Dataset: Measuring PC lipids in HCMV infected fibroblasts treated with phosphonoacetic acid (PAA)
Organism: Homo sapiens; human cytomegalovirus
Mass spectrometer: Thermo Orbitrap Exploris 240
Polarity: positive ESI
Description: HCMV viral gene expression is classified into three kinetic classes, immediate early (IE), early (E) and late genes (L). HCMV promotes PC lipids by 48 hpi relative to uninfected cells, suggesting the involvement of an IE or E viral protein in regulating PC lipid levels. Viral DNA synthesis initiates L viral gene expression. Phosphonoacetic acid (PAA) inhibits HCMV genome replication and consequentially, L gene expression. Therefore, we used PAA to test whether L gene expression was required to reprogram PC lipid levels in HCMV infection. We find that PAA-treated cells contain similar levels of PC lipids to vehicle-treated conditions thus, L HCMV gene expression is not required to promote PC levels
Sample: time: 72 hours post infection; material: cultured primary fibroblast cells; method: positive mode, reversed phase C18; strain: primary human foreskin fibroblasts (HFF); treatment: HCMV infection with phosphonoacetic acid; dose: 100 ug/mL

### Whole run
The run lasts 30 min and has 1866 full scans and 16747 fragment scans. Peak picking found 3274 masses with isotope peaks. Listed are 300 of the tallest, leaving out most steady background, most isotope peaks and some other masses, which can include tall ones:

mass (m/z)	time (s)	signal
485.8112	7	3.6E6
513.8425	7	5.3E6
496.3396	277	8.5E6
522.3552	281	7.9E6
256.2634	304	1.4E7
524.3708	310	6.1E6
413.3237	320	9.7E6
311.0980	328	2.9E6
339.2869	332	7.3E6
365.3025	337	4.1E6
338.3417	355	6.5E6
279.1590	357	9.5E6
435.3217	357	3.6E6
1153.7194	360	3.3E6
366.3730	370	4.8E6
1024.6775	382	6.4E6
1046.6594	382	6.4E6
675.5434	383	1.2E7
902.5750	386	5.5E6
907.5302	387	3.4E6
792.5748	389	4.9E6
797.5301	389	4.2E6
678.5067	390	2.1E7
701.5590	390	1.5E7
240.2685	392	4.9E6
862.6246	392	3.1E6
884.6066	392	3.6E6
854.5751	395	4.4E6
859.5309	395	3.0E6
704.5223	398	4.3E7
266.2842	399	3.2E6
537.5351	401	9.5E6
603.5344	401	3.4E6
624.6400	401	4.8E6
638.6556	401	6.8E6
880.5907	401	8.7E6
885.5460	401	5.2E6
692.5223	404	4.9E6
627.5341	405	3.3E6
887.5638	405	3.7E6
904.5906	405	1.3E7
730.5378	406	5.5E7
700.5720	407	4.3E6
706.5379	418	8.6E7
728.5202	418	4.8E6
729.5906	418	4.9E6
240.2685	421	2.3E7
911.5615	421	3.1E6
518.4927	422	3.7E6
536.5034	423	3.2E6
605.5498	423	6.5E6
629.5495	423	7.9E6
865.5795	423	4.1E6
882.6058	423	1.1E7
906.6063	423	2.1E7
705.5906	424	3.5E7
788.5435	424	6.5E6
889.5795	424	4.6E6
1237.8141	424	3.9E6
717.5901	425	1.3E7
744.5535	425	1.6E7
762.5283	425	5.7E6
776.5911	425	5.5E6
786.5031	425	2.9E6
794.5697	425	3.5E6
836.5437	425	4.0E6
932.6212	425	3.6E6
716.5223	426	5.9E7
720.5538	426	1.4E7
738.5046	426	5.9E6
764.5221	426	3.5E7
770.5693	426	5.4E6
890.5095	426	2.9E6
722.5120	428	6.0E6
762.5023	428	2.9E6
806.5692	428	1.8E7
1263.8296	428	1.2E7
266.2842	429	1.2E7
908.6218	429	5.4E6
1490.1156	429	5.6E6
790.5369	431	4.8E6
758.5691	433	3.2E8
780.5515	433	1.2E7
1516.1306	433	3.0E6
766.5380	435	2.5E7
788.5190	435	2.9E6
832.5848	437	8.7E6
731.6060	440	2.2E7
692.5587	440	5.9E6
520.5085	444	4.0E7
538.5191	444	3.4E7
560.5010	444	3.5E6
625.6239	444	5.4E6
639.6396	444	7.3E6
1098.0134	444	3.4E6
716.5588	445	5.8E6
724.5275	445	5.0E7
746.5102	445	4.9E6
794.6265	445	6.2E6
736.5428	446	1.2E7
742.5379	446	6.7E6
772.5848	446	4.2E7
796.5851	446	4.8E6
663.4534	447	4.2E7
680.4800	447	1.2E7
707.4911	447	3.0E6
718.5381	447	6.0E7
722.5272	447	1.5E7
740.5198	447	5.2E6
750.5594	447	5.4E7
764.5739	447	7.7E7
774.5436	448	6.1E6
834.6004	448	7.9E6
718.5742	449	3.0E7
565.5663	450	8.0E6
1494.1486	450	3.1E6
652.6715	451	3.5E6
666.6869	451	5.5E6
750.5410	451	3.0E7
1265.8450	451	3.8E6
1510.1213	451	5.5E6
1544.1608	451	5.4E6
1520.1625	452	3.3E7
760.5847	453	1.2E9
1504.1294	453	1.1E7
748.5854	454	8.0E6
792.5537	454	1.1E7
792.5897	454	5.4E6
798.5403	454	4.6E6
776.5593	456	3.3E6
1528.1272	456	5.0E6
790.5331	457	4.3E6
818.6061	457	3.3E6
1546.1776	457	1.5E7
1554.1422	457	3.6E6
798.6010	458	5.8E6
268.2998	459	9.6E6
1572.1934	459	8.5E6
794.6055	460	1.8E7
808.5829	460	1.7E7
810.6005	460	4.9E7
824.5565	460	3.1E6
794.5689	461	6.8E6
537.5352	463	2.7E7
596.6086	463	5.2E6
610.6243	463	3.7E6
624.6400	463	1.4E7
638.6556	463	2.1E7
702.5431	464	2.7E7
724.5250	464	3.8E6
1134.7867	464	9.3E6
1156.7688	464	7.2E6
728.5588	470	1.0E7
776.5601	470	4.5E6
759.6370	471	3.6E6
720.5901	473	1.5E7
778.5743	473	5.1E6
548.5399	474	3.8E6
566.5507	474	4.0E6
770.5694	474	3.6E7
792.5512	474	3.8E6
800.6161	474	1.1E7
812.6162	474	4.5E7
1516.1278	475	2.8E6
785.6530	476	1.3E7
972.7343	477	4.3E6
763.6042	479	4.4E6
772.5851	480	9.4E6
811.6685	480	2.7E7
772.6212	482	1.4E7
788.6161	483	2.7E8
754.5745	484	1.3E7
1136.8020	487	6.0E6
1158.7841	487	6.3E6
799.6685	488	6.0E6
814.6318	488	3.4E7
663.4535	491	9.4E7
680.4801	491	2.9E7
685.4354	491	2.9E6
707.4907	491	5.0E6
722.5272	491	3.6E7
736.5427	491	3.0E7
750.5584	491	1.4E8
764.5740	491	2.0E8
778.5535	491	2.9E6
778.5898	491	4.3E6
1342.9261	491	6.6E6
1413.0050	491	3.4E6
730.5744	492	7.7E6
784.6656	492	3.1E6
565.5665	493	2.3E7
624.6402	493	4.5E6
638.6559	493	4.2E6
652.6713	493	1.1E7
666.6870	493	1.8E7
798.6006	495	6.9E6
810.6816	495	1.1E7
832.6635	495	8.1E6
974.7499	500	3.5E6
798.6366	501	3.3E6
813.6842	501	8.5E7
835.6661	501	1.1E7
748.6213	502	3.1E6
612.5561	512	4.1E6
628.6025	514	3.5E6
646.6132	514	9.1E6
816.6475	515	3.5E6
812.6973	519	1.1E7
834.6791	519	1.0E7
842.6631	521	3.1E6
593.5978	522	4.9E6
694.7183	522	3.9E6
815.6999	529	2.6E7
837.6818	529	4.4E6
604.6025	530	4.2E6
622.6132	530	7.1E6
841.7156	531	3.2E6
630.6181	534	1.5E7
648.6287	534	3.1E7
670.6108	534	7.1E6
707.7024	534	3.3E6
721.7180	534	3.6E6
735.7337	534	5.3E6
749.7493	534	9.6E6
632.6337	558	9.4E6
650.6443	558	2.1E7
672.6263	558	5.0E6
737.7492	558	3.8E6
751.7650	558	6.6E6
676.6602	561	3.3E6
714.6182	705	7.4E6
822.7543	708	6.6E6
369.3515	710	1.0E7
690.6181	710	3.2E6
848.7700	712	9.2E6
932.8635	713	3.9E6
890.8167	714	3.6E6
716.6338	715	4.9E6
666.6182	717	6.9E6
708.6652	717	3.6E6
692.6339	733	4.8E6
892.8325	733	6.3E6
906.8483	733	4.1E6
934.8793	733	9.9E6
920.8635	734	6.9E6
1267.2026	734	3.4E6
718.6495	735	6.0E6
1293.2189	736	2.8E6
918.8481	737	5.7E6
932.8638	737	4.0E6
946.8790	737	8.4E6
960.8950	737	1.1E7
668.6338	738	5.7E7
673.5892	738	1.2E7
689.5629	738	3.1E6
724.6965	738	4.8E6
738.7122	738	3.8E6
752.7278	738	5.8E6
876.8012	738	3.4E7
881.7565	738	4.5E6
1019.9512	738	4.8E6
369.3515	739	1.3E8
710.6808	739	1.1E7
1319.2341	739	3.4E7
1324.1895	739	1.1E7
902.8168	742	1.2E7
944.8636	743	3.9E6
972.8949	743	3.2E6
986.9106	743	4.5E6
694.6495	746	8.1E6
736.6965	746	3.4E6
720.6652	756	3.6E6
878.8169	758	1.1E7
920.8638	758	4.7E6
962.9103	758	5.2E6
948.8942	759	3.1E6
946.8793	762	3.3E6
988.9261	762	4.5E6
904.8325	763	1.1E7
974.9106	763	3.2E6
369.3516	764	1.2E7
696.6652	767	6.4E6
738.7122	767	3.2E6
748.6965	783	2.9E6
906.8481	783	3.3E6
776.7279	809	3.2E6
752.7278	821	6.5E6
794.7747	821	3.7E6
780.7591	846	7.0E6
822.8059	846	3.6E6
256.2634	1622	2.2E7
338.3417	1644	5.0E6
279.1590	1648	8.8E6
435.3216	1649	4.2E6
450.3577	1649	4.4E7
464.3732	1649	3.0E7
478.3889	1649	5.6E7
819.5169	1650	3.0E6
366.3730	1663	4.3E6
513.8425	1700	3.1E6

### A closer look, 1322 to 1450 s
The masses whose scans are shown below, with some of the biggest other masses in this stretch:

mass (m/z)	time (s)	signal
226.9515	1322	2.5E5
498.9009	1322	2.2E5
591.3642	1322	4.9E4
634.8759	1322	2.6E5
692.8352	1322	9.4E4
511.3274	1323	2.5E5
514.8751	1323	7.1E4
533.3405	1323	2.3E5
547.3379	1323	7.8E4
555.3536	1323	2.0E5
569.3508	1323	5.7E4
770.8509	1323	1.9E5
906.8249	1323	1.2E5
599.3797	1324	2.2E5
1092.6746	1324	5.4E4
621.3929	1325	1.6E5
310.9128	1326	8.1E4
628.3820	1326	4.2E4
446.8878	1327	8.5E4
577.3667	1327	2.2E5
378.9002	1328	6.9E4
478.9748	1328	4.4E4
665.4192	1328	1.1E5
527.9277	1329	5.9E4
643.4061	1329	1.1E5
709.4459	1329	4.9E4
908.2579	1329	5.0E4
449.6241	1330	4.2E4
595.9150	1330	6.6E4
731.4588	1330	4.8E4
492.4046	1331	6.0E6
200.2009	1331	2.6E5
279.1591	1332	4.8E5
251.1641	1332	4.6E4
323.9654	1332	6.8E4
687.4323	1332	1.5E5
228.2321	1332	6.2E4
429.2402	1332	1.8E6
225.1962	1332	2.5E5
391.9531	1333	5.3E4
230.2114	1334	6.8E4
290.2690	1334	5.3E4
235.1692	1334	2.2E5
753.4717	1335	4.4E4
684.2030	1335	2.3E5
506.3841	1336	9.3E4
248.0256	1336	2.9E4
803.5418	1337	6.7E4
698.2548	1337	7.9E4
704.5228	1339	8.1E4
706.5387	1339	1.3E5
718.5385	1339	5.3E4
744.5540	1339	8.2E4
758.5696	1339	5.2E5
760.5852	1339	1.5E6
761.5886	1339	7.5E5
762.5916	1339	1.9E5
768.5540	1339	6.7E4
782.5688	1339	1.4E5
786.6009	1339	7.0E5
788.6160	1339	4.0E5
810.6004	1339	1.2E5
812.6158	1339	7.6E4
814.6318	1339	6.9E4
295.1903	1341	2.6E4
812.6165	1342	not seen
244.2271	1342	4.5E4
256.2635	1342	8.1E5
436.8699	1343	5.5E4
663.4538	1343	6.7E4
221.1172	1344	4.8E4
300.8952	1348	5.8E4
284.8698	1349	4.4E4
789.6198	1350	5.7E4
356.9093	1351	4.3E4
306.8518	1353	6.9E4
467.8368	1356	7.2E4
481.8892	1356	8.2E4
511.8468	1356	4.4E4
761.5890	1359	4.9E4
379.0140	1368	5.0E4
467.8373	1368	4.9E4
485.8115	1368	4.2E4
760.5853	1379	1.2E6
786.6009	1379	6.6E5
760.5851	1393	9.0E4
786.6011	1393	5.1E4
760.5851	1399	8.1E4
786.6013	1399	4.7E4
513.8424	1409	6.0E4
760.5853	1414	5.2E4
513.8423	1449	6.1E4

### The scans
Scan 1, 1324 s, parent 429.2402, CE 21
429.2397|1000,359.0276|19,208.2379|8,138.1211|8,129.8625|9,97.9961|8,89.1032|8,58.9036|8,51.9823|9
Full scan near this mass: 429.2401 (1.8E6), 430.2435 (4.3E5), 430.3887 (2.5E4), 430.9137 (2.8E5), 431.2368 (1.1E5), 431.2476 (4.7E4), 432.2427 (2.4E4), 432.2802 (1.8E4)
Reads as siloxane background ion. This scan alone may not settle the call.

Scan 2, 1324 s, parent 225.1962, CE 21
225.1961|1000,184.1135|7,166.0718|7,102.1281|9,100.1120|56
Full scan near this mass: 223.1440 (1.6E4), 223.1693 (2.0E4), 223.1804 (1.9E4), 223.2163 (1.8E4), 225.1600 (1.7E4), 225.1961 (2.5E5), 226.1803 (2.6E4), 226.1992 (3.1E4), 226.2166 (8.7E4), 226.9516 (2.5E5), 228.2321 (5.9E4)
Likely formula C13H24N2O ([M+H]+, ion C13H25N2O+).
Possible structures for C13H24N2O [M+H]+ (probability):
Dicyclohexylurea, O=C(NC1CCCCC1)NC1CCCCC1: 36%
none of these: 64%
Peak assignments:
225.1961: precursor
102.1281: C6H16N+
100.1120: C6H14N+

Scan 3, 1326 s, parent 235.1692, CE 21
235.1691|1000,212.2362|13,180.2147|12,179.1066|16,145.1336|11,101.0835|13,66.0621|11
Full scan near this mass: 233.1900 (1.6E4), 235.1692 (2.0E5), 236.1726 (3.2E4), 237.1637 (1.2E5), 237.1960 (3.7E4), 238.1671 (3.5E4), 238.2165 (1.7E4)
Likely formula C15H22O2 ([M+H]+, ion C15H23O2+).

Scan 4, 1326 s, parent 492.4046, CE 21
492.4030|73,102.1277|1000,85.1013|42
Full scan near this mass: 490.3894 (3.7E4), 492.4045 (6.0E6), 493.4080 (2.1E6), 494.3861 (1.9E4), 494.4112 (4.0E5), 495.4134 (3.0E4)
Tentatively CCCCCCNC(=O)CCC(C)C1CCC2C3C(O)CC4CC(O)CCC4(C)C3CC(O)C12C (C30H53NO4, [M+H]+).
Possible structures for C30H53NO4 [M+H]+ (probability):
CCCCCCNC(=O)CCC(C)C1CCC2C3C(O)CC4CC(O)CCC4(C)C3CC(O)C12C: 51%
CCCCCCNC(=O)CCC(C)C1CCC2C3C(O)C(O)C4CC(O)CCC4(C)C3CCC12C (in silico): 4%
none of these: 45%
Peak assignments:
492.4030: precursor
102.1277: C6H16N+
85.1013: C6H13+

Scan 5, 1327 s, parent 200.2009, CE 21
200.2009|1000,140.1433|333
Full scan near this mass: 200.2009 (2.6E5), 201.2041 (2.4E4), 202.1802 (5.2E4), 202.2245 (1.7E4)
Likely formula C12H25NO ([M+H]+, ion C12H26NO+).
Peak assignments:
200.2009: precursor
140.1433: C9H18N+ loss of C3H8O

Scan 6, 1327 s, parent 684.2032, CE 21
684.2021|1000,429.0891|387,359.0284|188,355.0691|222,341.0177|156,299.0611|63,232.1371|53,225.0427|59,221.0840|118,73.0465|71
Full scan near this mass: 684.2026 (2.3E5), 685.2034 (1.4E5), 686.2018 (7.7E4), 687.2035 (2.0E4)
Reads as siloxane background ion.

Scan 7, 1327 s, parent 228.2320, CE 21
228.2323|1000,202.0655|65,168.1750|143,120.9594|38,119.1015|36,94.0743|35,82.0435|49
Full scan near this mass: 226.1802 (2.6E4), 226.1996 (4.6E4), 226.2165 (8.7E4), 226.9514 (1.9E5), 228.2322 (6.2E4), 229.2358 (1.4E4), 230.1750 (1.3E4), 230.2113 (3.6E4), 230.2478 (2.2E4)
Composition C14H30NO+; not identified further. This scan alone may not settle the call.

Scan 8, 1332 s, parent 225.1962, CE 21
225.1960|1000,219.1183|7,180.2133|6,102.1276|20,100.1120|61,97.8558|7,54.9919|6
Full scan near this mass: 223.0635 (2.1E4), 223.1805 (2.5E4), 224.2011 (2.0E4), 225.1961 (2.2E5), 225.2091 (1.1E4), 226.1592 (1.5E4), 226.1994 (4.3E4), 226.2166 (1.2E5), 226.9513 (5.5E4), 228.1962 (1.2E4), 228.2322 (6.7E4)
Tentatively Dicyclohexylurea, O=C(NC1CCCCC1)NC1CCCCC1 (C13H24N2O, [M+H]+).
Possible structures for C13H24N2O [M+H]+ (probability):
Dicyclohexylurea, O=C(NC1CCCCC1)NC1CCCCC1: 52%
none of these: 48%
Peak assignments:
225.1960: precursor
102.1276: C6H16N+
100.1120: C6H14N+

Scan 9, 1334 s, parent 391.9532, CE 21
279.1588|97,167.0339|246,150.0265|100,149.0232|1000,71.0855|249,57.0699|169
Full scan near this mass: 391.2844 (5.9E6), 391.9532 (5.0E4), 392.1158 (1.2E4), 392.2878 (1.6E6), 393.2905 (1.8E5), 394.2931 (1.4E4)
Formula: undetermined. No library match. The spectrum may be mixed.

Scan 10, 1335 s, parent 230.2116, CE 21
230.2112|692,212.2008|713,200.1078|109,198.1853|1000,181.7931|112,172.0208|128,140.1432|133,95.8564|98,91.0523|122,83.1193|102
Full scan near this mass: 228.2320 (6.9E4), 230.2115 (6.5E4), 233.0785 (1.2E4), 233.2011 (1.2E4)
Composition C13H28NO2+; not identified further. This scan alone may not settle the call.
Peak assignments:
230.2112: precursor
212.2008: C13H26NO+ loss of H2O
198.1853: C12H24NO+ loss of CH4O
140.1432: C9H18N+ loss of C4H10O2

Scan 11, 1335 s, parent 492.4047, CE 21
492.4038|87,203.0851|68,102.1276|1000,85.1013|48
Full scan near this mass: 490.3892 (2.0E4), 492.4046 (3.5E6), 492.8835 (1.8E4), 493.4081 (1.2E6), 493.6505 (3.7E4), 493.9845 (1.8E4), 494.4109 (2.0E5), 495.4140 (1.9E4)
[M+H]+ of C30H53NO4; a weak lead is CCCCCCNC(=O)CCC(C)C1CCC2C3C(O)CC4CC(O)CCC4(C)C3CC(O)C12C or something close to it.
Possible structures for C30H53NO4 [M+H]+ (probability):
CCCCCCNC(=O)CCC(C)C1CCC2C3C(O)CC4CC(O)CCC4(C)C3CC(O)C12C: 24%
CCCCCCNC(=O)CCC(C)C1CCC2C3C(O)C(O)C4CC(O)CCC4(C)C3CCC12C (in silico): 4%
none of these: 72%
Peak assignments:
492.4038: precursor
102.1276: C6H16N+
85.1013: C6H13+

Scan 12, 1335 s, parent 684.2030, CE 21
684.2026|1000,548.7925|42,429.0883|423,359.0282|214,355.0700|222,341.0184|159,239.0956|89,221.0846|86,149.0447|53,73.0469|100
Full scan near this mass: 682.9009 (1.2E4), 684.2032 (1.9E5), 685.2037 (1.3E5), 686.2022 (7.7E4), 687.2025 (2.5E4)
Reads as siloxane background ion.

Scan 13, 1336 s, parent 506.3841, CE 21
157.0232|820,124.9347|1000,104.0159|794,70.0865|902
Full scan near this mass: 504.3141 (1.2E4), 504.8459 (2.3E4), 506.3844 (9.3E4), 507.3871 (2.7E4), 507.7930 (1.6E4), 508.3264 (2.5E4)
Tentative composition C30H52NO5+. This scan alone may not settle the call. Much of the strong signal is not assigned to this ion.

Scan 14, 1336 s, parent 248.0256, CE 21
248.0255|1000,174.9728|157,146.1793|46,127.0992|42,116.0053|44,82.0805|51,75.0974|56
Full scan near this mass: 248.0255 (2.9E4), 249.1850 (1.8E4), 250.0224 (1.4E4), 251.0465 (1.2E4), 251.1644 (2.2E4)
Tentative composition C8H11ClN3O2S+. This scan alone may not settle the call.

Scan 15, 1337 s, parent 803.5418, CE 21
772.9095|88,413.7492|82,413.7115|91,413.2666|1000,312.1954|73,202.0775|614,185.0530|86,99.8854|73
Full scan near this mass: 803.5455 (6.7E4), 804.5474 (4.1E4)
Tentative composition C48H76NaO8+. This scan alone may not settle the call.
Peak assignments:
413.2666: C24H38NaO4+
202.0775: C16H10+•

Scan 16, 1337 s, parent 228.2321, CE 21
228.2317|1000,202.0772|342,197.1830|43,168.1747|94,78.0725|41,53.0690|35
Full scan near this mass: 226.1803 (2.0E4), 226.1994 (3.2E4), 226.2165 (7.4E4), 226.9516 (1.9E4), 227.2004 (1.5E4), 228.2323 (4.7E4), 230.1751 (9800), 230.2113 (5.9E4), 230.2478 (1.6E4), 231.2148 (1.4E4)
Tentative composition C14H30NO+. This scan alone may not settle the call.

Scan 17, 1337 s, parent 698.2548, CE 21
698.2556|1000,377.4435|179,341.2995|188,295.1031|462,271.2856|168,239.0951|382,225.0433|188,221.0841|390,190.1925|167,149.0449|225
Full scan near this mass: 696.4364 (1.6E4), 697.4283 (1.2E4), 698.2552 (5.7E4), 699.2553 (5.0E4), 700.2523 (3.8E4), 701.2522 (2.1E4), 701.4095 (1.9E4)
Reads as siloxane background ion. This scan alone may not settle the call.

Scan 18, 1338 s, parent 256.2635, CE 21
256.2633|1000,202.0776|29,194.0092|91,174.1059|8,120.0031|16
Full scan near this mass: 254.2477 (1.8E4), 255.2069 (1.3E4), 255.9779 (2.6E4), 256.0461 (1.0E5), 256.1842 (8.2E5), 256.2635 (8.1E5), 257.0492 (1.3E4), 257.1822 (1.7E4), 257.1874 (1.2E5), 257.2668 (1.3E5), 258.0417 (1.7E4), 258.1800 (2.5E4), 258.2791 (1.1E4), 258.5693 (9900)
Composition C16H34NO+; not identified further. Possibly formed in the source. The spectrum may be mixed.

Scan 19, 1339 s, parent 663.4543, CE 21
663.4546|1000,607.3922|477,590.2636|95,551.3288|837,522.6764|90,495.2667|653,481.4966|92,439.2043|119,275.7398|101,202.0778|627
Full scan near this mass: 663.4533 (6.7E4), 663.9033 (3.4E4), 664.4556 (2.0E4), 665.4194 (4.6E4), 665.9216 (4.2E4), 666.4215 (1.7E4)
[M+H]+ of C42H63O4P; a weak lead is Tris(2,4-di-tert-butylphenyl)phosphate, CC(C)(C)c1ccc(OP(=O)(Oc2ccc(C(C)(C)C)cc2C(C)(C)C)Oc2ccc(C(C)(C)C)cc2C(C)(C)C)c(C(C)(C)C)c1 or something close to it.
Possible structures for C42H63O4P [M+H]+ (probability):
Tris(2,4-di-tert-butylphenyl)phosphate, CC(C)(C)c1ccc(OP(=O)(Oc2ccc(C(C)(C)C)cc2C(C)(C)C)Oc2ccc(C(C)(C)C)cc2C(C)(C)C)c(C(C)(C)C)c1: 33%
tris(3,4-ditert-butylphenyl) phosphate, CC(C)(C)c1ccc(OP(=O)(Oc2ccc(C(C)(C)C)c(C(C)(C)C)c2)Oc2ccc(C(C)(C)C)c(C(C)(C)C)c2)cc1C(C)(C)C: 4%
tris(3,5-ditert-butylphenyl) phosphate, CC(C)(C)c1cc(OP(=O)(Oc2cc(C(C)(C)C)cc(C(C)(C)C)c2)Oc2cc(C(C)(C)C)cc(C(C)(C)C)c2)cc(C(C)(C)C)c1: 4%
none of these: 59%
Peak assignments:
663.4546: precursor
607.3922: C38H56O4P+ loss of C4H8
551.3288: C34H48O4P+
495.2667: C30H40O4P+
439.2043: C26H32O4P+
202.0778: C16H10+•

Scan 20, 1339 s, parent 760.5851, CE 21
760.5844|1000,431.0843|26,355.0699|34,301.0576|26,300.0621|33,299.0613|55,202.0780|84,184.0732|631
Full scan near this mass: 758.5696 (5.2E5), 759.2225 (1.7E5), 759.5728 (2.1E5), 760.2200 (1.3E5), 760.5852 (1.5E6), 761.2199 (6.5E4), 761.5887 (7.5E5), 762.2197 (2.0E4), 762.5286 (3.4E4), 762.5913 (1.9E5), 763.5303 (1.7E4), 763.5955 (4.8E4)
[M+H]+ of PC 34:1, C42H82NO8P (rule-based lipid annotation).
Peak assignments:
760.5844: precursor
184.0732: C5H15NO4P+

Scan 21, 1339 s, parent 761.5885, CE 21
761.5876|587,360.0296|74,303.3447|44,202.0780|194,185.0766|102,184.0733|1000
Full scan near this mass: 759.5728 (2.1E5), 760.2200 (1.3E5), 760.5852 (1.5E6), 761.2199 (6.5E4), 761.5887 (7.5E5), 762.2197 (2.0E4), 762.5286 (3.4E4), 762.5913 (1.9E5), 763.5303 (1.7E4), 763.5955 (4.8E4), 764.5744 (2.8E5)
[M+H]+ of PC 34:1, C42H82NO8P. The selected precursor is its M+1 isotope peak.

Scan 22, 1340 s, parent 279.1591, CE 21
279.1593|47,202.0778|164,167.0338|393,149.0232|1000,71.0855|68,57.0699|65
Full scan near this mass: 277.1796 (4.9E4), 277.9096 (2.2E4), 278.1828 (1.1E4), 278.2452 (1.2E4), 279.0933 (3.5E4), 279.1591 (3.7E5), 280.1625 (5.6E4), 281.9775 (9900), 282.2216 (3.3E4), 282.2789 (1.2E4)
Tentatively MEHP, CCCCC(CC)COC(=O)c1ccccc1C(=O)O (C16H22O4, [M+H]+). Class: Benzene and substituted derivatives.
Possible structures for C16H22O4 [M+H]+ (probability):
MEHP, CCCCC(CC)COC(=O)c1ccccc1C(=O)O: 66%
Octyl hydrogen phthalate, CCCCCCCCOC(=O)c1ccccc1C(=O)O: 4%
none of these: 30%
Peak assignments:
279.1593: precursor
167.0338: C8H7O4+
149.0232: C8H5O3+
71.0855: C5H11+
57.0699: C4H9+

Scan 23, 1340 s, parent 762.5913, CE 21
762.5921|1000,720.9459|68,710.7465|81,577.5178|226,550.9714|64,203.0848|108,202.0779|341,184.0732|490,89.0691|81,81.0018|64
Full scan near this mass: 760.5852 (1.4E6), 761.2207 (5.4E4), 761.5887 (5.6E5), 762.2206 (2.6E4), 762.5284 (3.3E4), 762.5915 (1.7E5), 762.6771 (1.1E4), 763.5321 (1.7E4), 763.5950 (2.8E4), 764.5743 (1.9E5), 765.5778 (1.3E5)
Probably PC 34:1, C42H82NO8P, as [M+H]+. The selected precursor is its M+2 isotope peak.

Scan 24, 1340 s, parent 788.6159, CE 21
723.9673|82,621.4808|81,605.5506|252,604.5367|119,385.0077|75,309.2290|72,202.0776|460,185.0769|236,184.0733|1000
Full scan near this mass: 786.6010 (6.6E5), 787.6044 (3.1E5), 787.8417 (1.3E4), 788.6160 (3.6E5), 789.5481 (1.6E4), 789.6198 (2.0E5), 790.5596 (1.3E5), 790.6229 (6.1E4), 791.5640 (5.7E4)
[M+H]+ of PC 36:1, C44H86NO8P (rule-based lipid annotation).
Peak assignments:
605.5506: C39H73O4+
184.0733: C5H15NO4P+

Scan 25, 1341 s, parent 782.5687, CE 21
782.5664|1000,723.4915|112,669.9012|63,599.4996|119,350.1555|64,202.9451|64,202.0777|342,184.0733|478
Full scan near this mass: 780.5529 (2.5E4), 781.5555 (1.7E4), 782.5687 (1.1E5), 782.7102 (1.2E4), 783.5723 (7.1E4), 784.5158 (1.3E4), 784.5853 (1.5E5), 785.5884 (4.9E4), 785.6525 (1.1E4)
Tentative composition C42H82NNaO8P+. Another ion of the same compound would help confirm this.
Peak assignments:
782.5664: precursor
723.4915: C39H73NaO8P+ loss of C3H9N
599.4996: C37H68NaO4+

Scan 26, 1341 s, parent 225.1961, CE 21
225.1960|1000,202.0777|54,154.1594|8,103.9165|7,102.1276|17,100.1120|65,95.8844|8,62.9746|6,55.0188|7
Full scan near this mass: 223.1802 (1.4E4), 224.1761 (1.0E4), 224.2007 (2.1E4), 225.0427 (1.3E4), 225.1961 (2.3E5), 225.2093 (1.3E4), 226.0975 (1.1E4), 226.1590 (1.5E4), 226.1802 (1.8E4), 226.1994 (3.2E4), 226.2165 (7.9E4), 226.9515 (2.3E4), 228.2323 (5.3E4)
Tentatively Dicyclohexylurea, O=C(NC1CCCCC1)NC1CCCCC1 (C13H24N2O, [M+H]+). This scan alone may not settle the call.
Possible structures for C13H24N2O [M+H]+ (probability):
Dicyclohexylurea, O=C(NC1CCCCC1)NC1CCCCC1: 67%
none of these: 33%
Peak assignments:
225.1960: precursor
154.1594: C10H20N+ loss of C3H5NO
102.1276: C6H16N+
100.1120: C6H14N+
55.0188: C3H3O+

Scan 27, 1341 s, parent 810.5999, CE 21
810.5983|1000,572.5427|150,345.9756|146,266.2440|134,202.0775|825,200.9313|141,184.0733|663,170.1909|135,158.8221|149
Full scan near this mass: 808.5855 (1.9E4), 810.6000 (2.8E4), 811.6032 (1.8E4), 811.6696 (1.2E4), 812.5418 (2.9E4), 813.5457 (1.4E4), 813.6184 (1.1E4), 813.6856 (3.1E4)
Appears at about the same time as scan 24, and the two masses fit one molecule, C44H86NO8P, as [M+H]+ there and [M+Na]+ here. Probably PC 36:1, C44H86NO8P, as [M+Na]+. Another ion of the same compound would help confirm this.
Peak assignments:
810.5983: precursor
170.1909: C11H24N+

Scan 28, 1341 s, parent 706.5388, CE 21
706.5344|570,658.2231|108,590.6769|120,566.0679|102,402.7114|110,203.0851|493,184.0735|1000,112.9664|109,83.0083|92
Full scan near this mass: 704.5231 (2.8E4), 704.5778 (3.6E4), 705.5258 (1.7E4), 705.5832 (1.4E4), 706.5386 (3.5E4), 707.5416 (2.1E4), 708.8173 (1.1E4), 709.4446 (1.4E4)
Level 3: PC 30:0 | C38H76NO8P | [M+H]+.
Peak assignments:
706.5344: precursor
203.0851: C16H11+
184.0735: C5H15NO4P+

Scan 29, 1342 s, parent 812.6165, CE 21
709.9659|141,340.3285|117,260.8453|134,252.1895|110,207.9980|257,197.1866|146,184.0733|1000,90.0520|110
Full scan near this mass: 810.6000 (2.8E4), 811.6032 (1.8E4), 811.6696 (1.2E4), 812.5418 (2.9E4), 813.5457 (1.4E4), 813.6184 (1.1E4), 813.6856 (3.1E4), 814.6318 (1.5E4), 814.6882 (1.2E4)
Level 3: PC 38:3 | C46H86NO8P | [M+H]+.
Peak assignments:
184.0733: C5H15NO4P+

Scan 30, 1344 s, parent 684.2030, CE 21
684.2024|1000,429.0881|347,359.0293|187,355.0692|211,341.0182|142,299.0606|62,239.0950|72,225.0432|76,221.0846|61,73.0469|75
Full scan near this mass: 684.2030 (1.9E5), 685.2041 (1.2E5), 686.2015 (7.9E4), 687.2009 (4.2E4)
Reads as siloxane background ion.

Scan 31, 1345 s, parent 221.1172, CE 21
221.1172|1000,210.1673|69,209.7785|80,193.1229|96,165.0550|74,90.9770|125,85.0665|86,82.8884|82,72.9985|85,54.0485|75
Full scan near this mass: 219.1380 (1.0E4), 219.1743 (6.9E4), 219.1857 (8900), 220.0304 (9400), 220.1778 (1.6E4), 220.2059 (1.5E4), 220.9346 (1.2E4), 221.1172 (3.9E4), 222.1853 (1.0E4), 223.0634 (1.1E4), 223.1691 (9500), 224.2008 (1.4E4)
Tentative composition C13H17O3+. This scan alone may not settle the call.

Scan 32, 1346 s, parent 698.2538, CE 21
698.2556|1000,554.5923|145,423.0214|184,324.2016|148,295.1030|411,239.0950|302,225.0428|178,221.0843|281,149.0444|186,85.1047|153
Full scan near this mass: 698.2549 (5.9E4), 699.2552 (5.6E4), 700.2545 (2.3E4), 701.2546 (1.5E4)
Reads as siloxane background ion. This scan alone may not settle the call.

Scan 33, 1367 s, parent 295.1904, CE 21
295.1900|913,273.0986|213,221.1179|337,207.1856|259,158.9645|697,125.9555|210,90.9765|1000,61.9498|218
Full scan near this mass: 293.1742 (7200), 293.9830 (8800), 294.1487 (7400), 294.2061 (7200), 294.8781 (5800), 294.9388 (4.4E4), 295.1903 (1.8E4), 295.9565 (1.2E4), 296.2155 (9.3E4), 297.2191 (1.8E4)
Composition C17H27O4+; not identified further. Another ion of the same compound would help confirm this. Much of the strong signal is not assigned to this ion. The spectrum may be mixed.

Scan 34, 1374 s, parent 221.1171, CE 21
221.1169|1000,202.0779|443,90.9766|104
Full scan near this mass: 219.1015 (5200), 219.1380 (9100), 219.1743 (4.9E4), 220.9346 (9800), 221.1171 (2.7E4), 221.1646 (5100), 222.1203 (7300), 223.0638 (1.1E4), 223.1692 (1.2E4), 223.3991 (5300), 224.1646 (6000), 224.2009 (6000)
Tentative composition C13H17O3+. Possibly formed in the source.

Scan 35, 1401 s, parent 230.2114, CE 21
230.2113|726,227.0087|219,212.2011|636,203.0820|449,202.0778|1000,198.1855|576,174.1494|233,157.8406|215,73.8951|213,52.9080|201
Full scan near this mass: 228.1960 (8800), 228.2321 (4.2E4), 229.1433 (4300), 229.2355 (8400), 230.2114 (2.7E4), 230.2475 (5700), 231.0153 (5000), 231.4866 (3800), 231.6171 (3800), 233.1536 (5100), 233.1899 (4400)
Tentative composition C13H28NO2+.

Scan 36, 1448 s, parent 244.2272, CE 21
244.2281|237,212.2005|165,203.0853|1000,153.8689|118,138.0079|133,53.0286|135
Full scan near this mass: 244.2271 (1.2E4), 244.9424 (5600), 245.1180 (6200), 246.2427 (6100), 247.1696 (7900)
Tentative composition C14H30NO2+. Much of the strong signal is not assigned to this ion.

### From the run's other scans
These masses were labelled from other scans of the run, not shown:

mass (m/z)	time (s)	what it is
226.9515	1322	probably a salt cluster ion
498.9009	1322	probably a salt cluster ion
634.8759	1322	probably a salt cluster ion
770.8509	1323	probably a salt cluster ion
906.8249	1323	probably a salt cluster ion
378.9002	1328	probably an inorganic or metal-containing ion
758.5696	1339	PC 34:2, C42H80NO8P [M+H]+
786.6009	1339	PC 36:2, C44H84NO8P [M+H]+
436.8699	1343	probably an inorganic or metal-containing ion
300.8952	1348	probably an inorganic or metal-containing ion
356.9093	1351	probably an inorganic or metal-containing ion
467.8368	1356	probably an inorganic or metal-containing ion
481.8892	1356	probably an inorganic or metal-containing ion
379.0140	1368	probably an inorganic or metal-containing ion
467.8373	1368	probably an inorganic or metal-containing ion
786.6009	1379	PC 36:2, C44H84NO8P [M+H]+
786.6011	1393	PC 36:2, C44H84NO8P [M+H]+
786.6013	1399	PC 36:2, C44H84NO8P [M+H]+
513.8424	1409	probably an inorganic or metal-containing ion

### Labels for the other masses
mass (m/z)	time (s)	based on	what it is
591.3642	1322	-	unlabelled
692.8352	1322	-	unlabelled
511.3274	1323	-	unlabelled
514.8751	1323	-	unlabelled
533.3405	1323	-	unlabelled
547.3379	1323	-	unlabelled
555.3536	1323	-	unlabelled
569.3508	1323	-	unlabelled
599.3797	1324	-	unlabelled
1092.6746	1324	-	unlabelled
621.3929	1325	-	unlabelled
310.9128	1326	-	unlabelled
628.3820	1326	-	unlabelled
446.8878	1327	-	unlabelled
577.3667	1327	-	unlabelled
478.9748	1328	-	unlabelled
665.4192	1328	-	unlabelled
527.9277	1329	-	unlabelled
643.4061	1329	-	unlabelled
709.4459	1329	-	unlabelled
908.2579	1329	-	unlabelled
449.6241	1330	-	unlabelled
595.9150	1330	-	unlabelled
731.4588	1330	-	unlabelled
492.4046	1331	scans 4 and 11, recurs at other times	tentatively CCCCCCNC(=O)CCC(C)C1CCC2C3C(O)CC4CC(O)CCC4(C)C3CC(O)C12C, C30H53NO4 [M+H]+ (perhaps background, or a peak's tail)
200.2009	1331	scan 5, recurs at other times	probably C12H25NO [M+H]+ (perhaps background, or a peak's tail)
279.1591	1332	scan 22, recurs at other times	tentatively MEHP, C16H22O4 [M+H]+, usually a lab contaminant (perhaps background, or a peak's tail)
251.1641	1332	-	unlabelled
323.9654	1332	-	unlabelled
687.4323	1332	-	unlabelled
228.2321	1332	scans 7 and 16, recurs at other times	probably C14H30NO+ (perhaps background, or a peak's tail)
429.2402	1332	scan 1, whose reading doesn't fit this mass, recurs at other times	unlabelled (perhaps background, or a peak's tail)
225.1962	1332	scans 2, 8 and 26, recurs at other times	tentatively Dicyclohexylurea, C13H24N2O [M+H]+, usually a lab contaminant (perhaps background, or a peak's tail)
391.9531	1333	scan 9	unlabelled
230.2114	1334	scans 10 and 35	probably C13H28NO2+
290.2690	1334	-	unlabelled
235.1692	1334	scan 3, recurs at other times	probably C15H22O2 [M+H]+ (perhaps background, or a peak's tail)
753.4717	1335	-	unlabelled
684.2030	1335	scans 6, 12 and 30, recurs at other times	probably a siloxane background ion (perhaps background, or a peak's tail)
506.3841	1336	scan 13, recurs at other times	tentatively C30H52NO5+ (the spectrum may be mixed) (perhaps background, or a peak's tail)
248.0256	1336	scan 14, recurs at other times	tentatively C8H11ClN3O2S+ (perhaps background, or a peak's tail)
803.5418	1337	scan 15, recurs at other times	tentatively C48H76NaO8+ (perhaps background, or a peak's tail)
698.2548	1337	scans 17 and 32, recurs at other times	probably a siloxane background ion (perhaps background, or a peak's tail)
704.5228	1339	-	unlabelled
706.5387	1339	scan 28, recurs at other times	PC 30:0, C38H76NO8P [M+H]+ (perhaps background, or a peak's tail)
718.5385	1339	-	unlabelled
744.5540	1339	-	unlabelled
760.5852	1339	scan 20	PC 34:1, C42H82NO8P [M+H]+
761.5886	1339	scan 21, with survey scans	probably an isotope peak of 760.5852
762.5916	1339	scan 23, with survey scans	probably an isotope peak of 760.5852
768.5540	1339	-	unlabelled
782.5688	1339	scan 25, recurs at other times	tentatively C42H82NNaO8P+ (perhaps background, or a peak's tail)
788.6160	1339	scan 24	PC 36:1, C44H86NO8P [M+H]+
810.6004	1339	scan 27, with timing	probably [M+Na]+ of the molecule that gives 788.6160 (PC 36:1)
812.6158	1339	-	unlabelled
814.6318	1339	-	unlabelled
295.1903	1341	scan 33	probably C17H27O4+ (the spectrum may be mixed)
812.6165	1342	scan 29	PC 38:3, C46H86NO8P [M+H]+ (not in the survey scan, so doubtful)
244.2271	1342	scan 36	tentatively C14H30NO2+ (the spectrum may be mixed)
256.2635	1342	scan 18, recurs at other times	probably C16H34NO+ (the spectrum may be mixed) (perhaps background, or a peak's tail)
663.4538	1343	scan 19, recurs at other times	tentatively Tris(2,4-di-tert-butylphenyl)phosphate or an isomer, C42H63O4P [M+H]+, usually a lab contaminant (perhaps background, or a peak's tail)
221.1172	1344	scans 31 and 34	tentatively C13H17O3+
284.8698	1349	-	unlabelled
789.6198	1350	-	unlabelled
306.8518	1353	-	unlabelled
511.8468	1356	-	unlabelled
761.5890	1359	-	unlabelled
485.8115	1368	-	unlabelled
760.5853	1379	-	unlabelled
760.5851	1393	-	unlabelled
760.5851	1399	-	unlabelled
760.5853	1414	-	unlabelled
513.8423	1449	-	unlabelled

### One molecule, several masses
- At 1339 s, 2 masses probably come from one molecule, PC 36:1 (C44H86NO8P): 788.6160 [M+H]+ and 810.6004 [M+Na]+.